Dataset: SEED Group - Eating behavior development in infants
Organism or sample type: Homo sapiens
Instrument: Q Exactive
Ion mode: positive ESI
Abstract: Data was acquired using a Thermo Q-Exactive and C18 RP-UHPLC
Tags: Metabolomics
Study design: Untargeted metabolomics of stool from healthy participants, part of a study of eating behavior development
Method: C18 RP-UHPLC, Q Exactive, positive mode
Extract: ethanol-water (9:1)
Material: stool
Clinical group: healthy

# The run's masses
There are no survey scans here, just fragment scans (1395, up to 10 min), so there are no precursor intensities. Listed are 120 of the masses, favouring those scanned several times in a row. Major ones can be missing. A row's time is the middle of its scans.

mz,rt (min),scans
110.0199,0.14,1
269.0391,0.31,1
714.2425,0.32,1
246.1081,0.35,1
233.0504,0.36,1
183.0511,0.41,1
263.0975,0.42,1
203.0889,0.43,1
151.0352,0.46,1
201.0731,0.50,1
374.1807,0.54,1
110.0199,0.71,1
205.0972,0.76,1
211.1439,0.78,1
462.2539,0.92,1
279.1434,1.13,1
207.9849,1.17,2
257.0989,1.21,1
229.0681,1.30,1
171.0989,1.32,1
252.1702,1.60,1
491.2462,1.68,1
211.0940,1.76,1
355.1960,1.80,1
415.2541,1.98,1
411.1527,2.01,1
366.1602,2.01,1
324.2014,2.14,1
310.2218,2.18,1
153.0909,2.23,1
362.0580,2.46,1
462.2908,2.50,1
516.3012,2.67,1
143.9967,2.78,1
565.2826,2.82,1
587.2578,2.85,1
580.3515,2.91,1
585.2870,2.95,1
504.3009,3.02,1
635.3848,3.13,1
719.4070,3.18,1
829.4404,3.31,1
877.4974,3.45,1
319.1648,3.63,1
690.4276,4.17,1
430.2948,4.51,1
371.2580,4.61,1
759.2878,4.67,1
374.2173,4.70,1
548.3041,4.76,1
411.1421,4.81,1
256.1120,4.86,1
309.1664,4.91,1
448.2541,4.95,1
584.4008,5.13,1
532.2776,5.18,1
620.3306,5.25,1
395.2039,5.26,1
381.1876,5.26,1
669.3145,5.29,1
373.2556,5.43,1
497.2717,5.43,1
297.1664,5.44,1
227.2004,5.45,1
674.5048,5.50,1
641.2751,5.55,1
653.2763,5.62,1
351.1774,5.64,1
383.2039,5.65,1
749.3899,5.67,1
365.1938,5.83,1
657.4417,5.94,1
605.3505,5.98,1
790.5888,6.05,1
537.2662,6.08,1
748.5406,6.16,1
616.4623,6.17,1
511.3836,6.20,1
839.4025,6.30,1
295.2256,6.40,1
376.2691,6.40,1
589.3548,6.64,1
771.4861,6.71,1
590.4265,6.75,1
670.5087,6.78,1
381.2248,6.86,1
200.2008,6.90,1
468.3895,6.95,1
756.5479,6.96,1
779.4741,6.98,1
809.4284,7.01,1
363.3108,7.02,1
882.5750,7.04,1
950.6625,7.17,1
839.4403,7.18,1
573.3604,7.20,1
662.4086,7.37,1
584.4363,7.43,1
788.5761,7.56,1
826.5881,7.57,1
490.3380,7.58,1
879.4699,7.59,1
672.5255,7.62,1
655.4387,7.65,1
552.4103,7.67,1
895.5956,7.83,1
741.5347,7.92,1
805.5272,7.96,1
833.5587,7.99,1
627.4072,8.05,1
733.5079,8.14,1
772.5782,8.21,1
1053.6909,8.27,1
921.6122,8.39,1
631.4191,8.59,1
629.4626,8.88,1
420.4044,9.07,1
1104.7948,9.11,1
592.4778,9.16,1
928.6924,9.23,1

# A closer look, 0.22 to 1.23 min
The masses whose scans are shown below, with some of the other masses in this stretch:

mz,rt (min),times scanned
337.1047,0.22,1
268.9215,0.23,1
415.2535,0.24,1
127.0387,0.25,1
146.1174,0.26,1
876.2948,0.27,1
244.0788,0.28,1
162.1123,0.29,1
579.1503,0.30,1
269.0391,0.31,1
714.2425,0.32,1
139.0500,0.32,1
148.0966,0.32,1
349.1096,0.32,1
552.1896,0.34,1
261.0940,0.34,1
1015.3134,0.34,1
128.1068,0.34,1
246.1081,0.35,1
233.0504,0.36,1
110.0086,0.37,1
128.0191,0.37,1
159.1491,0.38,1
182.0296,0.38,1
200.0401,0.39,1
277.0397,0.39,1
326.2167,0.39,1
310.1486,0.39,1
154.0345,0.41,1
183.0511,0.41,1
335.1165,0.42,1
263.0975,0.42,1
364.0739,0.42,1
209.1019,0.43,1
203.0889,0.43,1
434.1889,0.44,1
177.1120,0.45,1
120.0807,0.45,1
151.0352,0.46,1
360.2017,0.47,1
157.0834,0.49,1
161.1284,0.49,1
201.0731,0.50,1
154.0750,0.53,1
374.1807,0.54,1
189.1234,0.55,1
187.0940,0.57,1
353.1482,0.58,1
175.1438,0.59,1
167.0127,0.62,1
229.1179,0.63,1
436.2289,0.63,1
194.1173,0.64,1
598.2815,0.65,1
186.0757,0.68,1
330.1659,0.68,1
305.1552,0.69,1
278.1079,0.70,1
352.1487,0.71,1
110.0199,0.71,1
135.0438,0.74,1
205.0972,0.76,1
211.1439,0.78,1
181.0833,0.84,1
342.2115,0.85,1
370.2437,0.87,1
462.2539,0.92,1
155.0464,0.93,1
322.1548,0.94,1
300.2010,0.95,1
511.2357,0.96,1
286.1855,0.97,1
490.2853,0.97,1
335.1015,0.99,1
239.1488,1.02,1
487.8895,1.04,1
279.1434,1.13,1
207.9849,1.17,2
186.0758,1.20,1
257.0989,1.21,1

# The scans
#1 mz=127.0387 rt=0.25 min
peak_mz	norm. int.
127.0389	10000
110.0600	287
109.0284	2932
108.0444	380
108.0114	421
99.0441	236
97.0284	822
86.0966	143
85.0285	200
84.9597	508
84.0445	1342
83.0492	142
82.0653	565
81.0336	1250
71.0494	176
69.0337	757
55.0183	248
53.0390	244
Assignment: Ion formula C6H7O3+; adduct and structure open. (p = 1.00).
Assigned peaks: 127.0389: C6H7O3+ precursor; 109.0284: C6H5O2+ (H2O lost); 99.0441: C5H7O2+ (CO lost); 97.0284: C5H5O2+ (CH2O lost); 85.0285: C4H5O2+ (C2H2O lost); 83.0492: C5H7O+ (CO2 lost); 81.0336: C5H5O+ (CH2O2 lost); 71.0494: C4H7O+ (C2O2 lost); 69.0337: C4H5O+ (C2H2O2 lost); 55.0183: C3H3O+ (C3H4O2 lost); 53.0390: C4H5+ (C2H2O3 lost)

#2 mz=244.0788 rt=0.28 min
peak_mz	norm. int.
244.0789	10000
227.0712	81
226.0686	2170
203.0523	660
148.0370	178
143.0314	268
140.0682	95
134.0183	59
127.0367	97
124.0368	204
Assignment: Likely formula C8H15NO6 ([M+Na]+, ion C8H15NNaO6+). (p = 0.99). Class: Organooxygen compounds.
Structure candidates for C8H15NO6 [M+Na]+, most likely first: N-Acetyl-D-Mannosamine, CC(=O)NC(C=O)C(O)C(O)C(O)CO: 20%; N#CCC(O)C(O)C(O)C(O)C(O)CO (in silico): 9%; N-acetylglucosamine, CC(=O)NC1C(O)OC(CO)C(O)C1O: 7%; none of these: 64%
Assigned peaks: 244.0789: C8H15NNaO6+ precursor; 226.0686: C8H13NNaO5+ (H2O lost); 203.0523: C6H12NaO6+ (C2H3N lost); 143.0314: C4H8NaO4+ (C4H7NO2 lost); 140.0682: C5H11NNaO2+ (C3H4O4 lost); 127.0367: C4H8NaO3+ (C4H7NO3 lost); 124.0368: C4H7NNaO2+ (C4H8O4 lost)

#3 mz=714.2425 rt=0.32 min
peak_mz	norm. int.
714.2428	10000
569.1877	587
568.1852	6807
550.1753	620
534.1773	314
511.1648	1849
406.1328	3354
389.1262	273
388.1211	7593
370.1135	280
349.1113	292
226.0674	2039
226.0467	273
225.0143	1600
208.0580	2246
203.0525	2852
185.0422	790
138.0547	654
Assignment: Likely formula C26H45NO20 ([M+Na]+, ion C26H45NNaO20+). (p = 0.98). Class: Organooxygen compounds.
Structure candidates for C26H45NO20 [M+Na]+, most likely first: beta-Galp-(1->4)-[alpha-Fucp-(1->3)]-GlcpNAc-(1->3)-Galp, CC(=O)NC1C(OC2C(O)C(O)OC(CO)C2O)OC(CO)C(OC2OC(CO)C(O)C(O)C2O)C1OC1OC(C)C(O)C(O)C1O: 6%; alpha-Fucp-(1->2)-Galp-(1->3)-GlcpNAc-(1->3)-Galp, CC(=O)NC1C(OC2C(O)C(O)OC(CO)C2O)OC(CO)C(O)C1OC1OC(CO)C(O)C(O)C1OC1OC(C)C(O)C(O)C1O: 4%; none of these: 90%
Assigned peaks: 714.2428: C26H45NNaO20+ precursor; 568.1852: C20H35NNaO16+ (C6H10O4 lost); 550.1753: C20H33NNaO15+ (C6H12O5 lost); 534.1773: C20H33NNaO14+ (C6H12O6 lost); 388.1211: C14H23NNaO10+; 208.0580: C8H11NNaO4+; 203.0525: C6H12NaO6+; 185.0422: C6H10NaO5+; 138.0547: C7H8NO2+

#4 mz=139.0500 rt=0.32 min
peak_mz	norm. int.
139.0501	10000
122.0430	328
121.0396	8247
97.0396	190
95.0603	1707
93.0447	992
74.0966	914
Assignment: Level 2: Urocanic acid | C6H6N2O2 | [M+H]+ | O=C(O)C=Cc1c[nH]cn1. Class: Azoles.
Assigned peaks: 139.0501: C6H7N2O2+ precursor; 121.0396: C6H5N2O+ (H2O lost); 97.0396: C4H5N2O+ (C2H2O lost); 95.0603: C5H7N2+ (CO2 lost); 93.0447: C5H5N2+ (CH2O2 lost)

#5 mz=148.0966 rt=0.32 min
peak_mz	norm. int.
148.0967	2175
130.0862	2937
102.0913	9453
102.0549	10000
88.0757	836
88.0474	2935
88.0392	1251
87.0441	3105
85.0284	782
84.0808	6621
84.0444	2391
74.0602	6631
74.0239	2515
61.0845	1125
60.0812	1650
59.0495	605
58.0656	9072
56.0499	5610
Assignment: Ion formula C6H14NO3+; adduct and structure open. (p = 1.00). Class: Carboxylic acids and derivatives.
Assigned peaks: 148.0967: C6H14NO3+ precursor; 130.0862: C6H12NO2+ (H2O lost); 102.0913: C5H12NO+ (CH2O2 lost); 102.0549: C4H8NO2+ (C2H6O lost); 88.0757: C4H10NO+ (C2H4O2 lost); 88.0392: C3H6NO2+ (C3H8O lost); 87.0441: C4H7O2+ (C2H7NO lost); 85.0284: C4H5O2+; 84.0808: C5H10N+ (CH2O2 + H2O lost); 84.0444: C4H6NO+; 74.0602: C3H8NO+ (C3H6O2 lost); 74.0239: C2H4NO2+ (C4H10O lost); 60.0812: C3H10N+ (C3H4O3 lost); 59.0495: C3H7O+ (C3H7NO2 lost); 58.0656: C3H8N+ (C3H6O3 lost); 56.0499: C3H6N+ (C3H8O3 lost)

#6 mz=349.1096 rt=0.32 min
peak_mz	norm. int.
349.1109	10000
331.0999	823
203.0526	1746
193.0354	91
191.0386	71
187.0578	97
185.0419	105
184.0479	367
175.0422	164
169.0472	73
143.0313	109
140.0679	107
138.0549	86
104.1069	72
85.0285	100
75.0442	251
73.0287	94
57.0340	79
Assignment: Likely formula C12H22O10 ([M+Na]+, ion C12H22NaO10+). (p = 0.99).
Assigned peaks: 349.1109: C12H22NaO10+ precursor; 331.0999: C12H20NaO9+ (H2O lost); 203.0526: C6H12NaO6+ (C6H10O4 lost); 187.0578: C6H12NaO5+ (C6H10O5 lost); 185.0419: C6H10NaO5+ (C6H12O5 lost); 169.0472: C6H10NaO4+ (C6H12O6 lost); 143.0313: C4H8NaO4+; 85.0285: C4H5O2+; 75.0442: C3H7O2+; 73.0287: C3H5O2+; 57.0340: C3H5O+

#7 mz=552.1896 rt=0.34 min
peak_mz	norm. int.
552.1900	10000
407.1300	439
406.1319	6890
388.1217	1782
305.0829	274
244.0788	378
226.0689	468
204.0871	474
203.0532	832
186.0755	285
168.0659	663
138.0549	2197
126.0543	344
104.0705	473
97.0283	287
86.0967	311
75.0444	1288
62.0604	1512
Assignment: Likely formula C20H35NO15 ([M+Na]+, ion C20H35NNaO15+). (p = 0.94). Class: Organooxygen compounds.
Structure candidates for C20H35NO15 [M+Na]+, most likely first: Glycan Le-X Trisaccharide, CC(=O)NC1C(O)OC(CO)C(OC2OC(CO)C(O)C(O)C2O)C1OC1OC(C)C(O)C(O)C1O: 6%; CC(=O)NC(C=O)C(OC1OC(CO)C(O)C(O)C1O)C(OC1OC(C)C(O)C(O)C1O)C(O)CO: 4%; none of these: 90%
Assigned peaks: 552.1900: C20H35NNaO15+ precursor; 406.1319: C14H25NNaO11+ (C6H10O4 lost); 388.1217: C14H23NNaO10+ (C6H12O5 lost); 244.0788: C8H15NNaO6+; 226.0689: C8H13NNaO5+; 204.0871: C8H14NO5+; 203.0532: C6H12NaO6+; 186.0755: C8H12NO4+; 168.0659: C8H10NO3+; 138.0549: C7H8NO2+; 126.0543: C6H8NO2+; 104.0705: C4H10NO2+; 97.0283: C5H5O2+; 86.0967: C5H12N+; 75.0444: C3H7O2+; 62.0604: C2H8NO+

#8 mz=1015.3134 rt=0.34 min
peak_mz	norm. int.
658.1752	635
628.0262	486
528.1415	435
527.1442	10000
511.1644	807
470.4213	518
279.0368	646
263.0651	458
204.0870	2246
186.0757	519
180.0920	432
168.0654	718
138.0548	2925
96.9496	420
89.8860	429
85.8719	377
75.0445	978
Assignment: Small ions: 168.0654 C8H10NO3+, 138.0548 C7H8NO2+, 75.0445 C3H7O2+. No formula scored well. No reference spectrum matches.

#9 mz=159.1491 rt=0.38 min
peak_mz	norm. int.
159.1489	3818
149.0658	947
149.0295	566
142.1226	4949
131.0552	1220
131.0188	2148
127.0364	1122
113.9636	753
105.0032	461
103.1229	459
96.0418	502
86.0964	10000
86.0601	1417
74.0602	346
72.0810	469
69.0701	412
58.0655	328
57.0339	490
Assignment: Formula C8H18N2O, ion [M+H]+. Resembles C3:0 Cadaverine (CCC(=O)NCCCCCN) but not peak for peak; possibly an isomer.
Assigned peaks: 159.1489: C8H19N2O+ precursor; 142.1226: C8H16NO+ (NH3 lost); 103.1229: C5H15N2+ (C3H4O lost); 86.0964: C5H12N+ (C3H7NO lost); 86.0601: C4H8NO+ (C4H11N lost); 74.0602: C3H8NO+ (C5H11N lost); 72.0810: C4H10N+ (C4H9NO lost); 69.0701: C5H9+ (C3H10N2O lost); 57.0339: C3H5O+ (C5H14N2 lost)

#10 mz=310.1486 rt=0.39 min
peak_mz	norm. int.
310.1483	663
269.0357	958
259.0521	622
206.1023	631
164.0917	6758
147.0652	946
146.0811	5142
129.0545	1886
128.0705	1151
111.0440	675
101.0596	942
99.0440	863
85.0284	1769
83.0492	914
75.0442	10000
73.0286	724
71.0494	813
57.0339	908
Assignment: Tentative composition C12H24NO8+. (p = 0.77).
Assigned peaks: 310.1483: C12H24NO8+ precursor; 206.1023: C8H16NO5+ (C4H8O3 lost); 164.0917: C6H14NO4+ (C6H10O4 lost); 147.0652: C6H11O4+ (C6H13NO4 lost); 146.0811: C6H12NO3+ (C6H12O5 lost); 129.0545: C6H9O3+ (C6H15NO5 lost); 128.0705: C6H10NO2+ (C6H14O6 lost); 111.0440: C6H7O2+; 101.0596: C5H9O2+; 99.0440: C5H7O2+; 85.0284: C4H5O2+; 83.0492: C5H7O+; 75.0442: C3H7O2+; 73.0286: C3H5O2+; 71.0494: C4H7O+; 57.0339: C3H5O+

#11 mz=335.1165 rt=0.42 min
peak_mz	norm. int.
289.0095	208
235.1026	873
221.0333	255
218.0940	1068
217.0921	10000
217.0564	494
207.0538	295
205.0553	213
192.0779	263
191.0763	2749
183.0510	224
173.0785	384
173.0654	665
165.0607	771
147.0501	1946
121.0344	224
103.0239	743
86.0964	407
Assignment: Formula candidates: C15H19N4O3S+ 0.12. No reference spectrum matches.

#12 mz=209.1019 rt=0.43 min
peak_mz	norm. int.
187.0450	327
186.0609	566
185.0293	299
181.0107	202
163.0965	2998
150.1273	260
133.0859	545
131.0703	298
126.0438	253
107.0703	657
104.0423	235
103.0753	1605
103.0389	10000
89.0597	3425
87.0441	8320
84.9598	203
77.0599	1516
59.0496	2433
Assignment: Ion formula C8H17O6+; adduct and structure open. (p = 1.00).
Assigned peaks: 163.0965: C7H15O4+ (CH2O2 lost); 107.0703: C4H11O3+ (C4H6O3 lost); 103.0753: C5H11O2+ (C3H6O4 lost); 103.0389: C4H7O3+ (C4H10O3 lost); 89.0597: C4H9O2+ (C4H8O4 lost); 87.0441: C4H7O2+ (C4H10O4 lost); 77.0599: C3H9O2+ (C5H8O4 lost); 59.0496: C3H7O+ (C5H10O5 lost)

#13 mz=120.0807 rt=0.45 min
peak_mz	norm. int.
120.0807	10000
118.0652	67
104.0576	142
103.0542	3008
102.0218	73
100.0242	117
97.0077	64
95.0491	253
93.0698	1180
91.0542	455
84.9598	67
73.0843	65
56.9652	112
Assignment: Ion formula C8H10N+; adduct and structure open. (p = 1.00).
Assigned peaks: 120.0807: C8H10N+ precursor; 103.0542: C8H7+ (NH3 lost); 93.0698: C7H9+ (HCN lost); 91.0542: C7H7+ (CH3N lost)

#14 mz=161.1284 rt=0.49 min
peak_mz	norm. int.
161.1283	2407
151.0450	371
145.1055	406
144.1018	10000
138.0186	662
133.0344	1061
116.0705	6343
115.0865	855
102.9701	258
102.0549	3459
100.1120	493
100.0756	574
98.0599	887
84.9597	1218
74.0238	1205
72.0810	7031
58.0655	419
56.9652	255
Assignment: Ion formula C7H17N2O2+; adduct and structure open. (p = 1.00).
Assigned peaks: 161.1283: C7H17N2O2+ precursor; 144.1018: C7H14NO2+ (NH3 lost); 116.0705: C5H10NO2+ (C2H7N lost); 115.0865: C5H11N2O+ (C2H6O lost); 102.0549: C4H8NO2+ (C3H9N lost); 100.1120: C6H14N+ (CH3NO2 lost); 100.0756: C5H10NO+ (C2H7NO lost); 98.0599: C5H8NO+; 74.0238: C2H4NO2+ (C5H13N lost); 72.0810: C4H10N+ (C3H7NO2 lost); 58.0655: C3H8N+ (C4H9NO2 lost)

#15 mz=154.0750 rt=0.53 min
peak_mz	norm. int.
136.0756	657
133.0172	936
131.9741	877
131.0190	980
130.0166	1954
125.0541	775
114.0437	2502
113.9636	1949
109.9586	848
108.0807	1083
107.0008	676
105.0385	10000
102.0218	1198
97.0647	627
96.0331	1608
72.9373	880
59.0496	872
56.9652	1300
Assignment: Small ions: 108.0807 C7H10N+, 97.0647 C6H9O+, 59.0496 C3H7O+. No formula scored well. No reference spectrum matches.

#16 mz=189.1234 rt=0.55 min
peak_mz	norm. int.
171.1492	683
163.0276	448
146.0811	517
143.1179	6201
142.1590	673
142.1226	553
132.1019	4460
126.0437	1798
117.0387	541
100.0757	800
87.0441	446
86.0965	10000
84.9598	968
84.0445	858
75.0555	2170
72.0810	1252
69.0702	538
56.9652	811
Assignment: Likely formula C8H16N2O3 ([M+H]+, ion C8H17N2O3+). (p = 0.94). Class: Carboxylic acids and derivatives.
Structure candidates for C8H16N2O3 [M+H]+, most likely first: Gly-Ile, CCC(C)C(NC(=O)CN)C(=O)O: 14%; Gly-Leu, CC(C)CC(NC(=O)CN)C(=O)O: 7%; none of these: 79%
Assigned peaks: 146.0811: C6H12NO3+ (C2H5N lost); 143.1179: C7H15N2O+ (CH2O2 lost); 132.1019: C6H14NO2+ (C2H3NO lost); 100.0757: C5H10NO+ (C3H7NO2 lost); 87.0441: C4H7O2+ (C4H10N2O lost); 86.0965: C5H12N+ (C3H5NO3 lost); 84.0445: C4H6NO+ (C4H11NO2 lost); 75.0555: C2H7N2O+ (C6H10O2 lost); 72.0810: C4H10N+ (C4H7NO3 lost); 69.0702: C5H9+ (C3H8N2O3 lost)

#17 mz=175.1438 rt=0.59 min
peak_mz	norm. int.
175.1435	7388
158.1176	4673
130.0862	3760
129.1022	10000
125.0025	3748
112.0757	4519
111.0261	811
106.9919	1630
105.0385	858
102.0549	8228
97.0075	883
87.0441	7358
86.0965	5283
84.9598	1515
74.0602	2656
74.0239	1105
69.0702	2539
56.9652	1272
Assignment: Ion formula C8H19N2O2+; adduct and structure open. (p = 1.00).
Assigned peaks: 175.1435: C8H19N2O2+ precursor; 158.1176: C8H16NO2+ (NH3 lost); 130.0862: C6H12NO2+ (C2H7N lost); 129.1022: C6H13N2O+ (C2H6O lost); 112.0757: C6H10NO+; 102.0549: C4H8NO2+ (C4H11N lost); 87.0441: C4H7O2+ (C4H12N2 lost); 86.0965: C5H12N+ (C3H7NO2 lost); 74.0602: C3H8NO+ (C5H11NO lost); 74.0239: C2H4NO2+ (C6H15N lost); 69.0702: C5H9+ (C3H10N2O2 lost)

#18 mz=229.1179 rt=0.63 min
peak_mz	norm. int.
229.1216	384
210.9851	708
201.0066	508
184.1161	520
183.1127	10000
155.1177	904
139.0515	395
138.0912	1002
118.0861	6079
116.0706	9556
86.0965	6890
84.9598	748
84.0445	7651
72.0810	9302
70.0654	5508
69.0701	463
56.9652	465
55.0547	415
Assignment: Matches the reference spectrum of Pyroglutamylvaline. Formula C10H16N2O4, ion [M+H]+, structure C(=O)(NC(C(=O)O)C(C)C)C1CCC(=O)N1. Regioisomers cannot be ruled out by MS2. (Organic acids and derivatives > Carboxylic acids and derivatives).
Assigned peaks: 183.1127: C9H15N2O2+ (CH2O2 lost); 155.1177: C8H15N2O+ (C2H2O3 lost); 138.0912: C8H12NO+ (C2H5NO3 lost); 118.0861: C5H12NO2+ (C5H5NO2 lost); 116.0706: C5H10NO2+ (C5H7NO2 lost); 86.0965: C5H12N+ (C5H5NO4 lost); 84.0445: C4H6NO+ (C6H11NO3 lost); 72.0810: C4H10N+ valine immonium; 70.0654: C4H8N+ pyrrolinium (proline/pyrrolidine immonium); 69.0701: C5H9+ (C5H8N2O4 lost); 55.0547: C4H7+ (C6H10N2O4 lost)

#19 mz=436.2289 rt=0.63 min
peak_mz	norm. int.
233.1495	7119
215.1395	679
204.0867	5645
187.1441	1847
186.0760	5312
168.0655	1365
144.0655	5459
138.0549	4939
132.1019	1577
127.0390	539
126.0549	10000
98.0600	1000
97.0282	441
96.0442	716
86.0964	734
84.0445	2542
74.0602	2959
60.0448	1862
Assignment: Likely formula C18H33N3O9 ([M+H]+, ion C18H34N3O9+). (p = 1.00). Class: Organooxygen compounds.
Structure candidates for C18H33N3O9 [M+H]+, most likely first: CC(=O)NC1C(OC(C)C(N)C(=O)NC(CC(C)C)C(=O)O)OC(CO)C(O)C1O (in silico): 10%; CCC(C)C(NC(=O)C(N)C(C)OC1OC(CO)C(O)C(O)C1NC(C)=O)C(=O)O (in silico): 6%; none of these: 84%
Assigned peaks: 233.1495: C10H21N2O4+; 215.1395: C10H19N2O3+; 204.0867: C8H14NO5+; 187.1441: C9H19N2O2+; 186.0760: C8H12NO4+; 168.0655: C8H10NO3+; 144.0655: C6H10NO3+; 138.0549: C7H8NO2+; 132.1019: C6H14NO2+; 127.0390: C6H7O3+; 126.0549: C6H8NO2+; 98.0600: C5H8NO+; 97.0282: C5H5O2+; 96.0442: C5H6NO+; 86.0964: C5H12N+; 84.0445: C4H6NO+; 74.0602: C3H8NO+; 60.0448: C2H6NO+

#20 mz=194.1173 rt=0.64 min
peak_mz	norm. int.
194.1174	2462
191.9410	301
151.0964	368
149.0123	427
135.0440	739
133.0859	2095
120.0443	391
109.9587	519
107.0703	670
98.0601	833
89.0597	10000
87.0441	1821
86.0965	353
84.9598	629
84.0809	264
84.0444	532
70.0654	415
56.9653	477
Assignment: Ion formula C11H16NO2+; adduct and structure open. (p = 0.97).
Assigned peaks: 194.1174: C11H16NO2+ precursor; 135.0440: C8H7O2+ (C3H9N lost); 98.0601: C5H8NO+ (C6H8O lost); 87.0441: C4H7O2+ (C7H9N lost); 84.0444: C4H6NO+ (C7H10O lost); 70.0654: C4H8N+ (C7H8O2 lost)

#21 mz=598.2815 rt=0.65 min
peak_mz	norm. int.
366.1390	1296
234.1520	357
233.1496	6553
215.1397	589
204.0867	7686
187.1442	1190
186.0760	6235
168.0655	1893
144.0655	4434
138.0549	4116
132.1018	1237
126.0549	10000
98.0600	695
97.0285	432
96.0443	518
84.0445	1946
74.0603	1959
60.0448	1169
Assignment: Likely formula C24H43N3O14 ([M+H]+, ion C24H44N3O14+). (p = 1.00). Class: Organooxygen compounds.
Structure candidates for C24H43N3O14 [M+H]+, most likely first: CCC(C)C(NC(=O)C(N)C(C)OC1OC(CO)C(O)C(OC2OC(CO)C(O)C(O)C2O)C1NC(C)=O)C(=O)O (in silico): 8%; CC(=O)NC1C(OC(C)C(N)C(=O)NC(CC(C)C)C(=O)O)OC(CO)C(O)C1OC1OC(CO)C(O)C(O)C1O (in silico): 4%; none of these: 88%
Assigned peaks: 366.1390: C14H24NO10+; 233.1496: C10H21N2O4+; 215.1397: C10H19N2O3+; 204.0867: C8H14NO5+; 187.1442: C9H19N2O2+; 186.0760: C8H12NO4+; 168.0655: C8H10NO3+; 144.0655: C6H10NO3+; 138.0549: C7H8NO2+; 132.1018: C6H14NO2+; 126.0549: C6H8NO2+; 98.0600: C5H8NO+; 97.0285: C5H5O2+; 96.0443: C5H6NO+; 84.0445: C4H6NO+; 74.0603: C3H8NO+; 60.0448: C2H6NO+

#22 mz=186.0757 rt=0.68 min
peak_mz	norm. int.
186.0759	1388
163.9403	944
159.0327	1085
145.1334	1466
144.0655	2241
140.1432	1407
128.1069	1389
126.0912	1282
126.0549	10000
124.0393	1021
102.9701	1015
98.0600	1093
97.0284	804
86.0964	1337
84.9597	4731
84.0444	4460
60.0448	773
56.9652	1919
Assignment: Ion formula C8H12NO4+; adduct and structure open. (p = 1.00).
Structure candidates for C8H13NO5 [M+H-H2O]+, most likely first: CC(=O)NC1C2OCC(O2)C(O)C1O: 17%; none of these: 83%
Assigned peaks: 186.0759: C8H12NO4+ precursor; 144.0655: C6H10NO3+ (C2H2O lost); 126.0549: C6H8NO2+ (C2H4O2 lost); 124.0393: C6H6NO2+ (C2H6O2 lost); 98.0600: C5H8NO+ (C3H4O3 lost); 97.0284: C5H5O2+ (C3H7NO2 lost); 86.0964: C5H12N+ (C3O4 lost); 84.0444: C4H6NO+ (C4H6O3 lost); 60.0448: C2H6NO+ (C6H6O3 lost)

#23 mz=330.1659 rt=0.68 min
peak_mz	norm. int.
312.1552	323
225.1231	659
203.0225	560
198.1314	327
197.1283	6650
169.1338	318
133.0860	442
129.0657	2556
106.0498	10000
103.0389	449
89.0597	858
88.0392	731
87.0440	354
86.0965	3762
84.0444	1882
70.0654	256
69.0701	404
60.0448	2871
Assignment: Ion formula C14H24N3O6+; adduct and structure open. (p = 1.00). Class: Carboxylic acids and derivatives.
Structure candidates, most likely first: Glu-Leu-Ser, CC(C)CC(NC(=O)C(N)CCC(=O)O)C(=O)NC(CO)C(=O)O as [M+H-H2O]+: 12%; CC(C)CC(NC(=O)C1CCC(=O)N1)C(=O)NC(CO)C(=O)O as [M+H]+ (in silico): 7%; Glu-Ile-Ser, CCC(C)C(NC(=O)C(N)CCC(=O)O)C(=O)NC(CO)C(=O)O as [M+H-H2O]+: 4%; none of these: 77%
Assigned peaks: 225.1231: C11H17N2O3+ (C3H7NO3 lost); 197.1283: C10H17N2O2+ (C4H7NO4 lost); 129.0657: C5H9N2O2+; 106.0498: C3H8NO3+; 103.0389: C4H7O3+; 89.0597: C4H9O2+; 88.0392: C3H6NO2+; 86.0965: C5H12N+; 84.0444: C4H6NO+; 69.0701: C5H9+; 60.0448: C2H6NO+

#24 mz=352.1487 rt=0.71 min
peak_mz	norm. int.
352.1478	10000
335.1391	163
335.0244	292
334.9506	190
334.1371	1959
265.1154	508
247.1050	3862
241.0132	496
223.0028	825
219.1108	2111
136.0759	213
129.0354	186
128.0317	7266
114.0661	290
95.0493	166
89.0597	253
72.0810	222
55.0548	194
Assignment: Likely formula C14H23N3O6 ([M+Na]+, ion C14H23N3NaO6+). (p = 0.96).
Assigned peaks: 352.1478: C14H23N3NaO6+ precursor; 334.1371: C14H21N3NaO5+ (H2O lost); 265.1154: C11H18N2NaO4+ (C3H5NO2 lost); 247.1050: C11H16N2NaO3+ (C3H7NO3 lost); 219.1108: C10H16N2NaO2+ (C4H7NO4 lost); 128.0317: C3H7NNaO3+

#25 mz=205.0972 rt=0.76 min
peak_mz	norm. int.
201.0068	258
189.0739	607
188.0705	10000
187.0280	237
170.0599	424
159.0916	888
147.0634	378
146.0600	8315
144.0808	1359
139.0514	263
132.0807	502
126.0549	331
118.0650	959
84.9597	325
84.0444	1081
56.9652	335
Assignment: Neutral formula C11H12N2O2 ([M+H]+); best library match Tryptophan, SMILES NC(Cc1c[nH]c2ccccc12)C(=O)O. The isomer O=C(O)CNCc1c[nH]c2ccccc12 fits about as well. (Organoheterocyclic compounds / Indoles and derivatives).
Assigned peaks: 188.0705: C11H10NO2+ (NH3 lost); 170.0599: C11H8NO+ (H2O + NH3 lost); 159.0916: C10H11N2+ (CH2O2 lost); 146.0600: C9H8NO+ (C2H5NO lost); 144.0808: C10H10N+ (CH3NO2 lost); 132.0807: C9H10N+ (C2H3NO2 lost); 118.0650: C8H8N+ (C3H5NO2 lost)

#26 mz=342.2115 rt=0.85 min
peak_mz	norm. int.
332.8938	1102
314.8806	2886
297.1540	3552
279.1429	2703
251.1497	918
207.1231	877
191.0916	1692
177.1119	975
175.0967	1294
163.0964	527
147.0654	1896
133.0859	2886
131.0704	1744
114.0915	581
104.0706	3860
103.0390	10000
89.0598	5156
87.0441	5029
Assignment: Ion formula C14H32NO8+; adduct and structure open. (p = 0.96).
Assigned peaks: 297.1540: C12H25O8+ (C2H7N lost); 279.1429: C12H23O7+; 251.1497: C11H23O6+ (C3H9NO2 lost); 207.1231: C9H19O5+ (C5H13NO3 lost); 177.1119: C8H17O4+ (C6H15NO4 lost); 175.0967: C8H15O4+; 163.0964: C7H15O4+ (C7H17NO4 lost); 147.0654: C6H11O4+; 131.0704: C6H11O3+; 103.0390: C4H7O3+; 89.0598: C4H9O2+; 87.0441: C4H7O2+

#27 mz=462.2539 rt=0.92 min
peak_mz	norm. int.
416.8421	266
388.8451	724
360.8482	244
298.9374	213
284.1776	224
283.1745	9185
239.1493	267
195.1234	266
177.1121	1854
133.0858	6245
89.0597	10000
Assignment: Likely formula C18H36O12 ([M+NH4]+, ion C18H40NO12+). (p = 0.98). Class: Organooxygen compounds.
Structure candidates for C18H36O12 [M+NH4]+, most likely first: OCCOCCOCCOCCOCCOCCOC1OC(CO)C(O)C(O)C1O (in silico): 20%; none of these: 80%
Assigned peaks: 283.1745: C12H27O7+ (C6H13NO5 lost); 177.1121: C8H17O4+; 89.0597: C4H9O2+

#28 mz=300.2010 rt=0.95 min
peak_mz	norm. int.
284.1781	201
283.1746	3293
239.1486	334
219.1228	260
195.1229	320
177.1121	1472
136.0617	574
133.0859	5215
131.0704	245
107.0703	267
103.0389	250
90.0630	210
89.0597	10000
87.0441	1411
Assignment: [M+NH4]+ of C12H26O7: Hexaethylene glycol, OCCOCCOCCOCCOCCOCCO. (p = 0.93). Class: Organooxygen compounds.
Structure candidates for C12H26O7 [M+NH4]+, most likely first: Hexaethylene glycol, OCCOCCOCCOCCOCCOCCO: 93%; none of these: 7%
Assigned peaks: 283.1746: C12H27O7+ (NH3 lost); 89.0597: C4H9O2+; 87.0441: C4H7O2+

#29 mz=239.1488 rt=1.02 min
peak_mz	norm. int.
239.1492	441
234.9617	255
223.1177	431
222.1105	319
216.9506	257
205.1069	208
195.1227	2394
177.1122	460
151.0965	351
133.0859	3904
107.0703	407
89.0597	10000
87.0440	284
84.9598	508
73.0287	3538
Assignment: Ion formula C10H23O6+; adduct and structure open. (p = 1.00). Class: Organooxygen compounds.
Assigned peaks: 239.1492: C10H23O6+ precursor; 223.1177: C9H19O6+ (CH4 lost); 195.1227: C8H19O5+ (C2H4O lost); 177.1122: C8H17O4+ (C2H6O2 lost); 107.0703: C4H11O3+ (C6H12O3 lost); 89.0597: C4H9O2+ (C6H14O4 lost); 73.0287: C3H5O2+

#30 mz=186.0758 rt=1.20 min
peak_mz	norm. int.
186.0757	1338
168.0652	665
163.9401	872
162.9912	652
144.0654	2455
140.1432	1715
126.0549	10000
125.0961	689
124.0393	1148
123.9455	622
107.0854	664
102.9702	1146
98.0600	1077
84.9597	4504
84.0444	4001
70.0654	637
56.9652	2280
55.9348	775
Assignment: Ion formula C8H12NO4+; adduct and structure open. (p = 1.00).
Structure candidates for C8H13NO5 [M+H-H2O]+, most likely first: CC(=O)NC1C2OCC(O2)C(O)C1O: 17%; none of these: 83%
Assigned peaks: 186.0757: C8H12NO4+ precursor; 168.0652: C8H10NO3+ (H2O lost); 144.0654: C6H10NO3+ (C2H2O lost); 126.0549: C6H8NO2+ (C2H4O2 lost); 124.0393: C6H6NO2+ (C2H6O2 lost); 98.0600: C5H8NO+ (C3H4O3 lost); 84.0444: C4H6NO+ (C4H6O3 lost); 70.0654: C4H8N+ (C4H4O4 lost)

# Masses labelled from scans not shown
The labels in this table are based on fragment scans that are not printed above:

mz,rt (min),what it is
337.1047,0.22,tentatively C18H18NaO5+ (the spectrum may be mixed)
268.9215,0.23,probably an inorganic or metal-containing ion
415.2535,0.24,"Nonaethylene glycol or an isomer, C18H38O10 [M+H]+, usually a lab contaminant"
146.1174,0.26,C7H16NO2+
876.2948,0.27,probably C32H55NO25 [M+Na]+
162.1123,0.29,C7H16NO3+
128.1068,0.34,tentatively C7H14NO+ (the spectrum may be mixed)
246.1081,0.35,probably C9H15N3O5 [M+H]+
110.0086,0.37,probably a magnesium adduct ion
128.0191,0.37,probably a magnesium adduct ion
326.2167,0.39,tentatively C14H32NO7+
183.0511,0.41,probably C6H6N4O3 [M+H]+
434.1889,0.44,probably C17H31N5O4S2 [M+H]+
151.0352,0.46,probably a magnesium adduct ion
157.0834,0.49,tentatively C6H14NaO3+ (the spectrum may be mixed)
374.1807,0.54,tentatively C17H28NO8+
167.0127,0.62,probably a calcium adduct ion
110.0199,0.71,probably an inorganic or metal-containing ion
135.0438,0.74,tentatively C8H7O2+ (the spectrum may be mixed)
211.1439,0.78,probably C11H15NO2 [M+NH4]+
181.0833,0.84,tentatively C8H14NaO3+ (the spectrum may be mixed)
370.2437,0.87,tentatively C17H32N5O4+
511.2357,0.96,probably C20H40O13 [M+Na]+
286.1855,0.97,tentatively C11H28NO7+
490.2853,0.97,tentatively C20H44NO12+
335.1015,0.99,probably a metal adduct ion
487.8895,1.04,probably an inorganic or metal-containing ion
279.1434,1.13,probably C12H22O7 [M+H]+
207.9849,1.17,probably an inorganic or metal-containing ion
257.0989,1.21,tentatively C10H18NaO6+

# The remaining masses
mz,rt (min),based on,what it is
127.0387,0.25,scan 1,C6H7O3+
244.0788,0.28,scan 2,probably C8H15NO6 [M+Na]+
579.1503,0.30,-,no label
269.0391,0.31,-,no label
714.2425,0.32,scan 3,probably C26H45NO20 [M+Na]+
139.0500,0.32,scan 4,"putatively Urocanic acid, C6H6N2O2 [M+H]+"
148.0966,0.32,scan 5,C6H14NO3+
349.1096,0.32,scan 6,probably C12H22O10 [M+Na]+
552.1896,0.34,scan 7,probably C20H35NO15 [M+Na]+
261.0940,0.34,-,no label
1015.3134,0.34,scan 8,no label
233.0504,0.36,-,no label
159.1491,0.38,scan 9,"tentatively C3:0 Cadaverine or an isomer, C8H18N2O [M+H]+"
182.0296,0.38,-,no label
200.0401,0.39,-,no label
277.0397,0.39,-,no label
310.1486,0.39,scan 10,tentatively C12H24NO8+
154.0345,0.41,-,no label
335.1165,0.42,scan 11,no label
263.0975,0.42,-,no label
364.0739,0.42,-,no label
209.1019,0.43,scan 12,C8H17O6+
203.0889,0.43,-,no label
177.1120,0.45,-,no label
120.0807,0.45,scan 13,C8H10N+
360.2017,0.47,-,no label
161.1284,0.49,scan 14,C7H17N2O2+
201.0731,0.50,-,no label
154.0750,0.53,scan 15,no label
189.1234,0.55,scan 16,probably C8H16N2O3 [M+H]+
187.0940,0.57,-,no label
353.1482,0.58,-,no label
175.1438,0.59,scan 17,C8H19N2O2+
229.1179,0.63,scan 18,"putatively Pyroglutamylvaline, C10H16N2O4 [M+H]+"
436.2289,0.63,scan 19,probably C18H33N3O9 [M+H]+
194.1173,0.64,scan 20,C11H16NO2+
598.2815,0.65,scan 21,probably C24H43N3O14 [M+H]+
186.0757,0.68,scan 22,C8H12NO4+
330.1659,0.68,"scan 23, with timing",probably [M+H]+ of the molecule that gives 352.1487 (C14H23N3O6)
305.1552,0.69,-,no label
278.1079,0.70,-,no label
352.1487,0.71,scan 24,probably C14H23N3O6 [M+Na]+
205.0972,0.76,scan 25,"putatively Tryptophan or an isomer, C11H12N2O2 [M+H]+"
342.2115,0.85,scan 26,C14H32NO8+
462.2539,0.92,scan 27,probably C18H36O12 [M+NH4]+
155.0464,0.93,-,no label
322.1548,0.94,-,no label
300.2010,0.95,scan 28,"Hexaethylene glycol, C12H26O7 [M+NH4]+, usually a lab contaminant"
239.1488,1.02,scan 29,C10H23O6+
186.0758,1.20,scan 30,C8H12NO4+

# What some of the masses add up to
- At 0.71 min, 2 masses probably come from one molecule, C14H23N3O6: 352.1487 [M+Na]+ and 330.1659 [M+H]+.